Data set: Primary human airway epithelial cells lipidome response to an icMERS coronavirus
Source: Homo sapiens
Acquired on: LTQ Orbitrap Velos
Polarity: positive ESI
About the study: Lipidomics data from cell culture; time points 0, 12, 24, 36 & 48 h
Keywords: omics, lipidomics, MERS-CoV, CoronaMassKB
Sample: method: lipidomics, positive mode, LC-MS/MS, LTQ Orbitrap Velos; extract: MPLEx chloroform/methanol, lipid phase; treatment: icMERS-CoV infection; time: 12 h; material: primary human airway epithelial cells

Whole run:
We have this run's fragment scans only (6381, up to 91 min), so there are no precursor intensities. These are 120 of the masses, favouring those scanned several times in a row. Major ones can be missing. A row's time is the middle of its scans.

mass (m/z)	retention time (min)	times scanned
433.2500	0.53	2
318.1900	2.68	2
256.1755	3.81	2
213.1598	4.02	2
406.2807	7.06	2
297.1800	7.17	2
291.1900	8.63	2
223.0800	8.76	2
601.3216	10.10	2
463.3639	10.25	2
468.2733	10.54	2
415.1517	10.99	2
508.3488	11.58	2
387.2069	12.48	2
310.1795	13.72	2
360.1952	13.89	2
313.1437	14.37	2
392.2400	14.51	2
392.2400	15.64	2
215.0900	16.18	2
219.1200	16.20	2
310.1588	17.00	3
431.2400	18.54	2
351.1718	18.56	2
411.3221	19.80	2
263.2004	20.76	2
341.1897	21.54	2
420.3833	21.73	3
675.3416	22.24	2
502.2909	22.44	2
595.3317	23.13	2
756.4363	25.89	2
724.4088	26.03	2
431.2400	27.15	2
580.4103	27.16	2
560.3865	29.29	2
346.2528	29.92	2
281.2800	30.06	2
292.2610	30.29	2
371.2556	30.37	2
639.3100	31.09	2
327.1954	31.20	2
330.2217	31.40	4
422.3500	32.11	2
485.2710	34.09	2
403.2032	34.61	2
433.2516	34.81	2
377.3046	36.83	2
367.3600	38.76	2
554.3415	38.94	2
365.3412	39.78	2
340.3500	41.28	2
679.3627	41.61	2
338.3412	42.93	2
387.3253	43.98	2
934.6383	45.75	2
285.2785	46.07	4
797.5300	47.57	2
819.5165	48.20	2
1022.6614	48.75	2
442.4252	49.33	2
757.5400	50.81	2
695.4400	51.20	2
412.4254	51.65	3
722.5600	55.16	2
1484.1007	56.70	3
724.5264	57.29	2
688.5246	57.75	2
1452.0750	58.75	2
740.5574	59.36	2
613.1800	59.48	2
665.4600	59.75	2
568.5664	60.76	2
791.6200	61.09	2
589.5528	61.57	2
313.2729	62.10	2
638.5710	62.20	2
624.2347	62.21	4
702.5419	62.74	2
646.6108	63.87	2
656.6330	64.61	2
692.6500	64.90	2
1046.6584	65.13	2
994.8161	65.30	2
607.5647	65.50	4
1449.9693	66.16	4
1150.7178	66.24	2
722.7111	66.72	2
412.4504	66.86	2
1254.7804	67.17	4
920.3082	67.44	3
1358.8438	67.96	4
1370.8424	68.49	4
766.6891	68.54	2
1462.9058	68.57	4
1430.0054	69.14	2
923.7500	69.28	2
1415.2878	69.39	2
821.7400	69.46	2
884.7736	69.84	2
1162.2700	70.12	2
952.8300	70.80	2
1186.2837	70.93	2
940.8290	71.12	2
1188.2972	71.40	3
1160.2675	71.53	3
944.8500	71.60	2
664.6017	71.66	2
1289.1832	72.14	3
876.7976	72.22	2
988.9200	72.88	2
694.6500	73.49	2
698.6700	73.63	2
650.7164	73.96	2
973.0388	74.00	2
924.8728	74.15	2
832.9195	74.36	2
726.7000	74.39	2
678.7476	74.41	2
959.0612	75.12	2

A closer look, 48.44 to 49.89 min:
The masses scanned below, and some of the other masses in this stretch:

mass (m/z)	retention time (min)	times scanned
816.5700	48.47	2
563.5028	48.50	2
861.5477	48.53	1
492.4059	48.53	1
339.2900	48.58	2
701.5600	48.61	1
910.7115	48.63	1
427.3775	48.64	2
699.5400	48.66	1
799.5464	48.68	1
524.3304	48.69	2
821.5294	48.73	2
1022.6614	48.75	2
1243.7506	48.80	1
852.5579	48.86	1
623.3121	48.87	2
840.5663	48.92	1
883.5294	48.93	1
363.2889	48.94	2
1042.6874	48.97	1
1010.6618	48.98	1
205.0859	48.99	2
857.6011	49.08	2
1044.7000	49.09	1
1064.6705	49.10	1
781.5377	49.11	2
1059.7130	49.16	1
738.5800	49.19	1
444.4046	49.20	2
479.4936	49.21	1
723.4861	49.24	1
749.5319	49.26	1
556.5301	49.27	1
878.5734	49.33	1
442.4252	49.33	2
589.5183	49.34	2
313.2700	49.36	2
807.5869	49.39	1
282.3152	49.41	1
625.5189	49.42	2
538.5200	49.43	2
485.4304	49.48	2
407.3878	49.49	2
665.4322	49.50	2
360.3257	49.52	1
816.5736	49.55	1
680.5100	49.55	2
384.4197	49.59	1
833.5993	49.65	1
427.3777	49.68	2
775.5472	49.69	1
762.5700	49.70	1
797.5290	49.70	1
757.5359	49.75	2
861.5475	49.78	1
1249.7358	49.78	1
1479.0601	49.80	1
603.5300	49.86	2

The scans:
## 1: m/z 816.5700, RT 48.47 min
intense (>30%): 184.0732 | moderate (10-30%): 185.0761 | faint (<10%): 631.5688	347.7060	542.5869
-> Lipid PS 38:2 (C44H82NO10P, [M+H]+); chains and positions are not fixed. Estimated probability 0.94.
Assigned peaks:
184.0732: C5H15NO4P+

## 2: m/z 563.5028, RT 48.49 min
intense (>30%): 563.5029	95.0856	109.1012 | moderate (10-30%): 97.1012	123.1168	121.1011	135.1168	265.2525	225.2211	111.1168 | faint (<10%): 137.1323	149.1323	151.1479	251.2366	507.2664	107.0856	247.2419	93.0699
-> C36H67O4+; most likely C36H68O5 as [M+H-H2O]+. No structure assigned. Estimated probability 0.89. Class: Glycerolipids.
Assigned peaks:
563.5029: precursor
265.2525: C18H33O+
251.2366: C17H31O+
247.2419: C18H31+
225.2211: C15H29O+
151.1479: C11H19+
149.1323: C11H17+
137.1323: C10H17+
135.1168: C10H15+
123.1168: C9H15+
121.1011: C9H13+
111.1168: C8H15+
109.1012: C8H13+
107.0856: C8H11+
97.1012: C7H13+
95.0856: C7H11+
93.0699: C7H9+

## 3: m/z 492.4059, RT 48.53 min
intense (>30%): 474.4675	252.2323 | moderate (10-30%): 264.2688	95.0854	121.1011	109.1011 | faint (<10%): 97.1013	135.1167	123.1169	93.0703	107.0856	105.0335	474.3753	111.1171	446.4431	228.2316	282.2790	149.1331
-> Small ions: 135.1167 C10H15+, 123.1169 C9H15+, 121.1011 C9H13+, 111.1171 C8H15+, 109.1011 C8H13+, 107.0856 C8H11+, 97.1013 C7H13+, 95.0854 C7H11+, 93.0703 C7H9+. No formula scored well. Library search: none.

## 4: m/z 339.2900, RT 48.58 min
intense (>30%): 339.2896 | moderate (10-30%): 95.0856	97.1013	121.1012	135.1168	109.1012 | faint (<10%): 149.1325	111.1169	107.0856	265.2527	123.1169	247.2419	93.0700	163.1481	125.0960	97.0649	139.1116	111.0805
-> The ion is C21H39O3+. Estimated probability 1.00.
Assigned peaks:
339.2896: precursor
265.2527: C18H33O+ (C3H6O2 lost)
247.2419: C18H31+ (C3H8O3 lost)
163.1481: C12H19+ (C9H20O3 lost)
149.1325: C11H17+ (C10H22O3 lost)
139.1116: C9H15O+
135.1168: C10H15+
125.0960: C8H13O+
123.1169: C9H15+
121.1012: C9H13+
111.1169: C8H15+
111.0805: C7H11O+
109.1012: C8H13+
107.0856: C8H11+
97.1013: C7H13+
97.0649: C6H9O+
95.0856: C7H11+
93.0700: C7H9+

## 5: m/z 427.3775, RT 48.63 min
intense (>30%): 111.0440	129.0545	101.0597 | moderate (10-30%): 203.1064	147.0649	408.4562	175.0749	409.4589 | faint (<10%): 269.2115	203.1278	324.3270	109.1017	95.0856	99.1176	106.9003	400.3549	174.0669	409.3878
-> C26H51O4+; most likely C26H50O4 as [M+H]+. No structure assigned. Estimated probability 0.96. Class: Fatty Acyls.
Structure candidates for C26H50O4 [M+H]+, most likely first:
bis(8-methylnonyl) hexanedioate, CC(C)CCCCCCCOC(=O)CCCCC(=O)OCCCCCCCC(C)C 21%
didecyl hexanedioate, CCCCCCCCCCOC(=O)CCCCC(=O)OCCCCCCCCCC 8%
bis(5-methyl-2-propan-2-ylhexyl) hexanedioate, CC(C)CCC(COC(=O)CCCCC(=O)OCC(CCC(C)C)C(C)C)C(C)C 3%
not listed 68%
Assigned peaks:
269.2115: C16H29O3+ (C10H22O lost)
203.1278: C10H19O4+
147.0649: C6H11O4+
129.0545: C6H9O3+
111.0440: C6H7O2+
101.0597: C5H9O2+

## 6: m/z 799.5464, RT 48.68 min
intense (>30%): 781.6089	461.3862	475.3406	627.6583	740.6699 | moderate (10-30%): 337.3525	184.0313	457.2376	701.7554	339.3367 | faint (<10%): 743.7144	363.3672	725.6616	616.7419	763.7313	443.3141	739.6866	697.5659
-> Best ion formula, uncertain: C44H80O10P+. This ion alone may not settle the call. Some main peaks are unassigned, so the spectrum may be mixed.

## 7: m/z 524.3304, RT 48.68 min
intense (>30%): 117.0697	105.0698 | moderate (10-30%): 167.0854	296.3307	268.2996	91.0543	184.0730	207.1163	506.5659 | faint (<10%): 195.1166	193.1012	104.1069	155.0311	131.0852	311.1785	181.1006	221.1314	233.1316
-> Best ion formula, uncertain: C39H42N+. Estimated probability 0.51.
Assigned peaks:
311.1785: C24H23+
233.1316: C18H17+
221.1314: C17H17+
207.1163: C16H15+
195.1166: C15H15+
193.1012: C15H13+
181.1006: C14H13+
167.0854: C13H11+
131.0852: C10H11+
117.0697: C9H9+
105.0698: C8H9+
91.0543: C7H7+

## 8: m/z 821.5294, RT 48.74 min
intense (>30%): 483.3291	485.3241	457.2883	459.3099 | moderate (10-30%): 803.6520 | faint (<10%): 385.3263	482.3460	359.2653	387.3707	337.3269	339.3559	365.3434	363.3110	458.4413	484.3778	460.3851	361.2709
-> Best ion formula, uncertain: C44H79NaO10P+. This ion alone may not settle the call. Estimated probability 0.64.

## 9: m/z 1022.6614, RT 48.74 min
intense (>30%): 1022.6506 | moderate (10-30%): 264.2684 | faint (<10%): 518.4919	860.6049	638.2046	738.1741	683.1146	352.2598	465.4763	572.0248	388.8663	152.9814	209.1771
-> Best ion formula, uncertain: C52H96NO18+. Estimated probability 0.60.
Structure candidates for C52H95NO18 [M+H]+, most likely first:
CCCCCCC=CCCCCCCCC(=O)NC(COC1OC(CO)C(OC2OC(CO)C(OC3OC(CO)C(O)C(O)C3O)C(O)C2O)C(O)C1O)C(O)C=CCCCCCCCCCCCCC 11%
CCCCCCCCCCCCCCCCCC=CCCC=CC(O)C(COC1OC(CO)C(OC2OC(CO)C(OC3OC(CO)C(O)C(O)C3O)C(O)C2O)C(O)C1O)NC(=O)CCCCCCC 6%
CCCCCCCCCCCCCCCCCCCCC=CCCC=CC(O)C(COC1OC(CO)C(OC2OC(CO)C(OC3OC(CO)C(O)C(O)C3O)C(O)C2O)C(O)C1O)NC(=O)CCCC 5%
CCCCCCCCCCCCCCCCCCCCCCC=CCCC=CC(O)C(COC1OC(CO)C(OC2OC(CO)C(OC3OC(CO)C(O)C(O)C3O)C(O)C2O)C(O)C1O)NC(=O)CC 5%
CCCCCCCCCCCCCCCCCCCC=CCCC=CC(O)C(COC1OC(CO)C(OC2OC(CO)C(OC3OC(CO)C(O)C(O)C3O)C(O)C2O)C(O)C1O)NC(=O)CCCCC 4%
not listed 69%
Assigned peaks:
1022.6506: precursor
518.4919: C34H64NO2+
352.2598: C21H36O4+•
264.2684: C18H34N+

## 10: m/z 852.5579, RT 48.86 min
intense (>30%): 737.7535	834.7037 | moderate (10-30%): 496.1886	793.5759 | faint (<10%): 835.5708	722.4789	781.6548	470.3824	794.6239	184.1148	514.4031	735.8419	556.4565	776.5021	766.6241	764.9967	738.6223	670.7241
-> Best ion formula, uncertain: C43H83NO13P+. Some main peaks are unassigned, so the spectrum may be mixed.

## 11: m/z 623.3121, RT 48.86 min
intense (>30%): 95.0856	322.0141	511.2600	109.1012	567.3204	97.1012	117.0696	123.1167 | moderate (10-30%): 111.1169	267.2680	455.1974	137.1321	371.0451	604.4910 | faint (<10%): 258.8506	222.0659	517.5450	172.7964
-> Small ions: 137.1321 C10H17+, 123.1167 C9H15+, 117.0696 C9H9+, 111.1169 C8H15+, 109.1012 C8H13+, 97.1012 C7H13+, 95.0856 C7H11+. No formula scored well. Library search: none.

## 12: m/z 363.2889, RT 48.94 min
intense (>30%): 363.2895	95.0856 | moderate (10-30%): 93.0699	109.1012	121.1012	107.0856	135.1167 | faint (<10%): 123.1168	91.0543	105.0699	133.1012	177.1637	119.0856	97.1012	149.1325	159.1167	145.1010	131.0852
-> Lipid MG 20:3 (C23H40O4, [M+H-H2O]+); chains and positions are not fixed. Estimated probability 0.93.
Assigned peaks:
363.2895: precursor
177.1637: C13H21+ (C10H18O3 lost)
159.1167: C12H15+
149.1325: C11H17+
145.1010: C11H13+
135.1167: C10H15+
133.1012: C10H13+
131.0852: C10H11+
123.1168: C9H15+
121.1012: C9H13+
119.0856: C9H11+
109.1012: C8H13+
107.0856: C8H11+
105.0699: C8H9+
97.1012: C7H13+
95.0856: C7H11+
93.0699: C7H9+
91.0543: C7H7+

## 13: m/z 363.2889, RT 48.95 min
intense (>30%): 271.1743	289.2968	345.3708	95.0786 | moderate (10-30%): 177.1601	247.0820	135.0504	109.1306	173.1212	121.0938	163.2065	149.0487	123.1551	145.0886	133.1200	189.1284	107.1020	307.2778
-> The ion is C23H39O3+. A better scan would help confirm this. Some main peaks are unassigned, so the spectrum may be mixed.

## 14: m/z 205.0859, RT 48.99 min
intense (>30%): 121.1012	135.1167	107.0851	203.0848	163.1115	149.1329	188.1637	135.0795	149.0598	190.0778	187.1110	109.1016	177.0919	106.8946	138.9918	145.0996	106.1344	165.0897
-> Best ion formula, uncertain: C12H13O3+. A better scan would help confirm this.

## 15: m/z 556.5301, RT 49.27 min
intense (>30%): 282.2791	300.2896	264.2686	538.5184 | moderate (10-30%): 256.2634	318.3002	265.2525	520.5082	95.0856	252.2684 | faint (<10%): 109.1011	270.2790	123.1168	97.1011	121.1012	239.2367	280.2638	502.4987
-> C34H70NO4+; most likely C34H69NO4 as [M+H]+. No structure assigned. Estimated probability 0.97. Class: Sphingolipids.
Assigned peaks:
538.5184: C34H68NO3+ (H2O lost)
520.5082: C34H66NO2+ (2 H2O lost)
318.3002: C18H40NO3+
300.2896: C18H38NO2+
282.2791: C18H36NO+
270.2790: C17H36NO+
265.2525: C18H33O+
264.2686: C18H34N+
256.2634: C16H34NO+
252.2684: C17H34N+
123.1168: C9H15+
109.1011: C8H13+
97.1011: C7H13+
95.0856: C7H11+

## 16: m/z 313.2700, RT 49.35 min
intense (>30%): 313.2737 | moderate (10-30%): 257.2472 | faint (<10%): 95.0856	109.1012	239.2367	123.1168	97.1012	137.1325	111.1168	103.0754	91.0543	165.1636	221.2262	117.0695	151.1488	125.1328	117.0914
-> Small ions: 111.1168 C8H15+, 109.1012 C8H13+, 97.1012 C7H13+, 95.0856 C7H11+, 91.0543 C7H7+. No formula scored well. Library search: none.

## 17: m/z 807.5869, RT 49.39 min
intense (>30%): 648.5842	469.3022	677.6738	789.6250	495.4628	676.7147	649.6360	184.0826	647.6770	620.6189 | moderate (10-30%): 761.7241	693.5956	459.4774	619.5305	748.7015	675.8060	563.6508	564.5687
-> Best ion formula, uncertain: C42H84N2O10P+. This ion alone may not settle the call. Estimated probability 0.62.
Assigned peaks:
619.5305: C39H71O5+
564.5687: C37H74NO2+
563.6508: C40H83+
184.0826: C5H14NO6+

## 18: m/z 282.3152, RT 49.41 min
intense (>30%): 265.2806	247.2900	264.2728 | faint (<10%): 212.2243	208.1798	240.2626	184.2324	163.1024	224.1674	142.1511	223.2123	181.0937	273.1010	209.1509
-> Best ion formula, uncertain: C19H40N+. Possibly formed in the source. Some main peaks are unassigned, so the spectrum may be mixed.

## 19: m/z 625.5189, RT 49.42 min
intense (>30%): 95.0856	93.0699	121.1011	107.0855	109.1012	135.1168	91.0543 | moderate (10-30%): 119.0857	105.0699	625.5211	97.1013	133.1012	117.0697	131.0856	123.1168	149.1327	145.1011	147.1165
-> C41H69O4+; most likely C41H70O5 as [M+H-H2O]+. No structure assigned. Estimated probability 0.84. Class: Glycerolipids.
Assigned peaks:
625.5211: precursor
149.1327: C11H17+
147.1165: C11H15+
145.1011: C11H13+
135.1168: C10H15+
133.1012: C10H13+
131.0856: C10H11+
123.1168: C9H15+
121.1011: C9H13+
119.0857: C9H11+
117.0697: C9H9+
109.1012: C8H13+
107.0855: C8H11+
105.0699: C8H9+
97.1013: C7H13+
95.0856: C7H11+
93.0699: C7H9+
91.0543: C7H7+

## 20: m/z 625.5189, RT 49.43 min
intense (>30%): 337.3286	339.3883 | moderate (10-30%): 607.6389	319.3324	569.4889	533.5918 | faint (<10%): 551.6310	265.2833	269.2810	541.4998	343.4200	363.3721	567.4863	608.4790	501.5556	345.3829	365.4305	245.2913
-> The ion is C41H69O4+. A better scan would help confirm this. Some main peaks are unassigned, so the spectrum may be mixed.

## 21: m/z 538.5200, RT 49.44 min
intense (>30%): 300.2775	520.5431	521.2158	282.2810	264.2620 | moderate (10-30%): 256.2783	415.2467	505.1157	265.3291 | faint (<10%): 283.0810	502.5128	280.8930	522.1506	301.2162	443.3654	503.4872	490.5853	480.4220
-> Best ion formula, uncertain: C34H68NO3+.

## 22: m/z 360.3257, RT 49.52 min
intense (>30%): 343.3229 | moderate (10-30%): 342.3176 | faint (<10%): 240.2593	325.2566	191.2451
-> Best ion formula, uncertain: C24H42NO+. Estimated probability 0.79.
Structure candidates for C24H41NO [M+H]+, most likely first:
1-pyridin-2-ylnonadec-10-en-2-ol, CCCCCCCCC=CCCCCCCCC(O)Cc1ccccn1 13%
not listed 87%
Assigned peaks:
343.3229: C24H41N+•

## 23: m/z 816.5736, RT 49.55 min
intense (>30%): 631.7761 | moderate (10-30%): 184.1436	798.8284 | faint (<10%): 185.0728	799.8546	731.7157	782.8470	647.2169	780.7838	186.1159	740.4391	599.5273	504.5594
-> Best ion formula, uncertain: C44H83NO10P+. This ion alone may not settle the call. Some main peaks are unassigned, so the spectrum may be mixed.

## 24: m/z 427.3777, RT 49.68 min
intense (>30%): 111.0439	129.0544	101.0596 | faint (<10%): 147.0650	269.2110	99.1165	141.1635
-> C26H51O4+; most likely C26H50O4 as [M+H]+. No structure assigned. Estimated probability 0.99. Class: Fatty Acyls.
Structure candidates for C26H50O4 [M+H]+, most likely first:
bis(8-methylnonyl) hexanedioate, CC(C)CCCCCCCOC(=O)CCCCC(=O)OCCCCCCCC(C)C 21%
didecyl hexanedioate, CCCCCCCCCCOC(=O)CCCCC(=O)OCCCCCCCCCC 8%
bis(5-methyl-2-propan-2-ylhexyl) hexanedioate, CC(C)CCC(COC(=O)CCCCC(=O)OCC(CCC(C)C)C(C)C)C(C)C 3%
not listed 68%
Assigned peaks:
269.2110: C16H29O3+ (C10H22O lost)
147.0650: C6H11O4+
129.0544: C6H9O3+
111.0439: C6H7O2+
101.0596: C5H9O2+

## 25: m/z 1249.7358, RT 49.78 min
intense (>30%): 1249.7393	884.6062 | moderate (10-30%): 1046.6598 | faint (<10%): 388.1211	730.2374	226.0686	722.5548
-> [M+Na]+ of C60H110N2O23; a weak lead is CCCCCCCCCCCCCC=CC(O)C(COC1OC(CO)C(OC2OC(CO)C(OC3OC(CO)C(O)C(O)C3NC(C)=O)C(OC3OC(CO)C(O)C(O)C3O)C2O)C(O)C1O)NC(=O)CCCCCCCCCCCCCCC or something close to it. Estimated probability 0.52. Class: Sphingolipids.
Assigned peaks:
1249.7393: precursor
1046.6598: C52H97NNaO18+
388.1211: C14H23NNaO10+

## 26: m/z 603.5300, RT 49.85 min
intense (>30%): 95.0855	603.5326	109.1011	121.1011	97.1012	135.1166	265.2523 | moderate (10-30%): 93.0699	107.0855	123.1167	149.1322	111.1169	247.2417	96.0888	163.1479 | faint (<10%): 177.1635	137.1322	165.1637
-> Small ions: 165.1637 C12H21+, 163.1479 C12H19+, 149.1322 C11H17+, 137.1322 C10H17+, 135.1166 C10H15+, 123.1167 C9H15+, 121.1011 C9H13+, 111.1169 C8H15+, 109.1011 C8H13+, 107.0855 C8H11+, 97.1012 C7H13+, 95.0855 C7H11+, 93.0699 C7H9+. No formula scored well. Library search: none.

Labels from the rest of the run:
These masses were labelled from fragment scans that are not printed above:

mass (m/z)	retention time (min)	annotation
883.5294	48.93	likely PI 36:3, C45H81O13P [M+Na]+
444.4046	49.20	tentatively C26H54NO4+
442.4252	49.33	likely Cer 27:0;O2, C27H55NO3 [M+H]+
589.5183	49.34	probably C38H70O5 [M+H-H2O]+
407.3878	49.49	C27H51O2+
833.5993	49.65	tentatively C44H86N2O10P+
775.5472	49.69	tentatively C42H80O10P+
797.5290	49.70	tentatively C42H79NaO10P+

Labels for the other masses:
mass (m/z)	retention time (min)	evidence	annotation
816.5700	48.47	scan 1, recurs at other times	PS 38:2, C44H82NO10P [M+H]+ (perhaps background, or a peak's tail)
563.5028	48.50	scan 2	probably C36H68O5 [M+H-H2O]+
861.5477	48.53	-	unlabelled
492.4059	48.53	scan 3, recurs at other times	unlabelled (perhaps background, or a peak's tail)
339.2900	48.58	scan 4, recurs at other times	C21H39O3+ (perhaps background, or a peak's tail)
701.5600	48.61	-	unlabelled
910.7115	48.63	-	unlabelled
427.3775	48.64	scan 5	probably C26H50O4 [M+H]+
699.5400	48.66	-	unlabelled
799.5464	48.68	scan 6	tentatively C44H80O10P+ (the spectrum may be mixed)
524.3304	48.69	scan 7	tentatively C39H42N+
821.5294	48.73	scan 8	tentatively C44H79NaO10P+
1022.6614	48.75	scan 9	tentatively C52H96NO18+
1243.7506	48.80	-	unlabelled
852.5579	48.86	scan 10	tentatively C43H83NO13P+ (the spectrum may be mixed)
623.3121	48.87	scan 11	unlabelled
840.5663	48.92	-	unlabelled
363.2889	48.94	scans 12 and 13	MG 20:3, C23H40O4 [M+H-H2O]+
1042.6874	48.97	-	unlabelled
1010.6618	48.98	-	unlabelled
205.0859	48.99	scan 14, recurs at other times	tentatively C12H13O3+ (perhaps background, or a peak's tail)
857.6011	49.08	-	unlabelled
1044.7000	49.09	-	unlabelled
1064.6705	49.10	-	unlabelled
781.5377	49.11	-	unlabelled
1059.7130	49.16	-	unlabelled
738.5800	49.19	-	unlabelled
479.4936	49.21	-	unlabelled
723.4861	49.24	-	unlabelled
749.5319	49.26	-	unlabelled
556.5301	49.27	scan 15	probably C34H69NO4 [M+H]+
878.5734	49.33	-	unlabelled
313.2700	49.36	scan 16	unlabelled
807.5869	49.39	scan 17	tentatively C42H84N2O10P+
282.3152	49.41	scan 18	tentatively C19H40N+ (the spectrum may be mixed)
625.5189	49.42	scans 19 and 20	probably C41H70O5 [M+H-H2O]+
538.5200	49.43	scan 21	tentatively C34H68NO3+
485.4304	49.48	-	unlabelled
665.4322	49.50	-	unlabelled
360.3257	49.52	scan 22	tentatively C24H42NO+
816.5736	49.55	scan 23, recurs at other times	tentatively C44H83NO10P+ (the spectrum may be mixed) (perhaps background, or a peak's tail)
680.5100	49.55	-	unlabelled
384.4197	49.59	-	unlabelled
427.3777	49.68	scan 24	probably C26H50O4 [M+H]+
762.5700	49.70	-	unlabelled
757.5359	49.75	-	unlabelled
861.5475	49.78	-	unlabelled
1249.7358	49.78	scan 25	tentatively CCCCCCCCCCCCCC=CC(O)C(COC1OC(CO)C(OC2OC(CO)C(OC3OC(CO)C(O)C(O)C3NC(C)=O)C(OC3OC(CO)C(O)C(O)C3O)C2O)C(O)C1O)NC(=O)CCCCCCCCCCCCCCC or an isomer, C60H110N2O23 [M+Na]+
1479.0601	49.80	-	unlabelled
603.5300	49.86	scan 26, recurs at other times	unlabelled (perhaps background, or a peak's tail)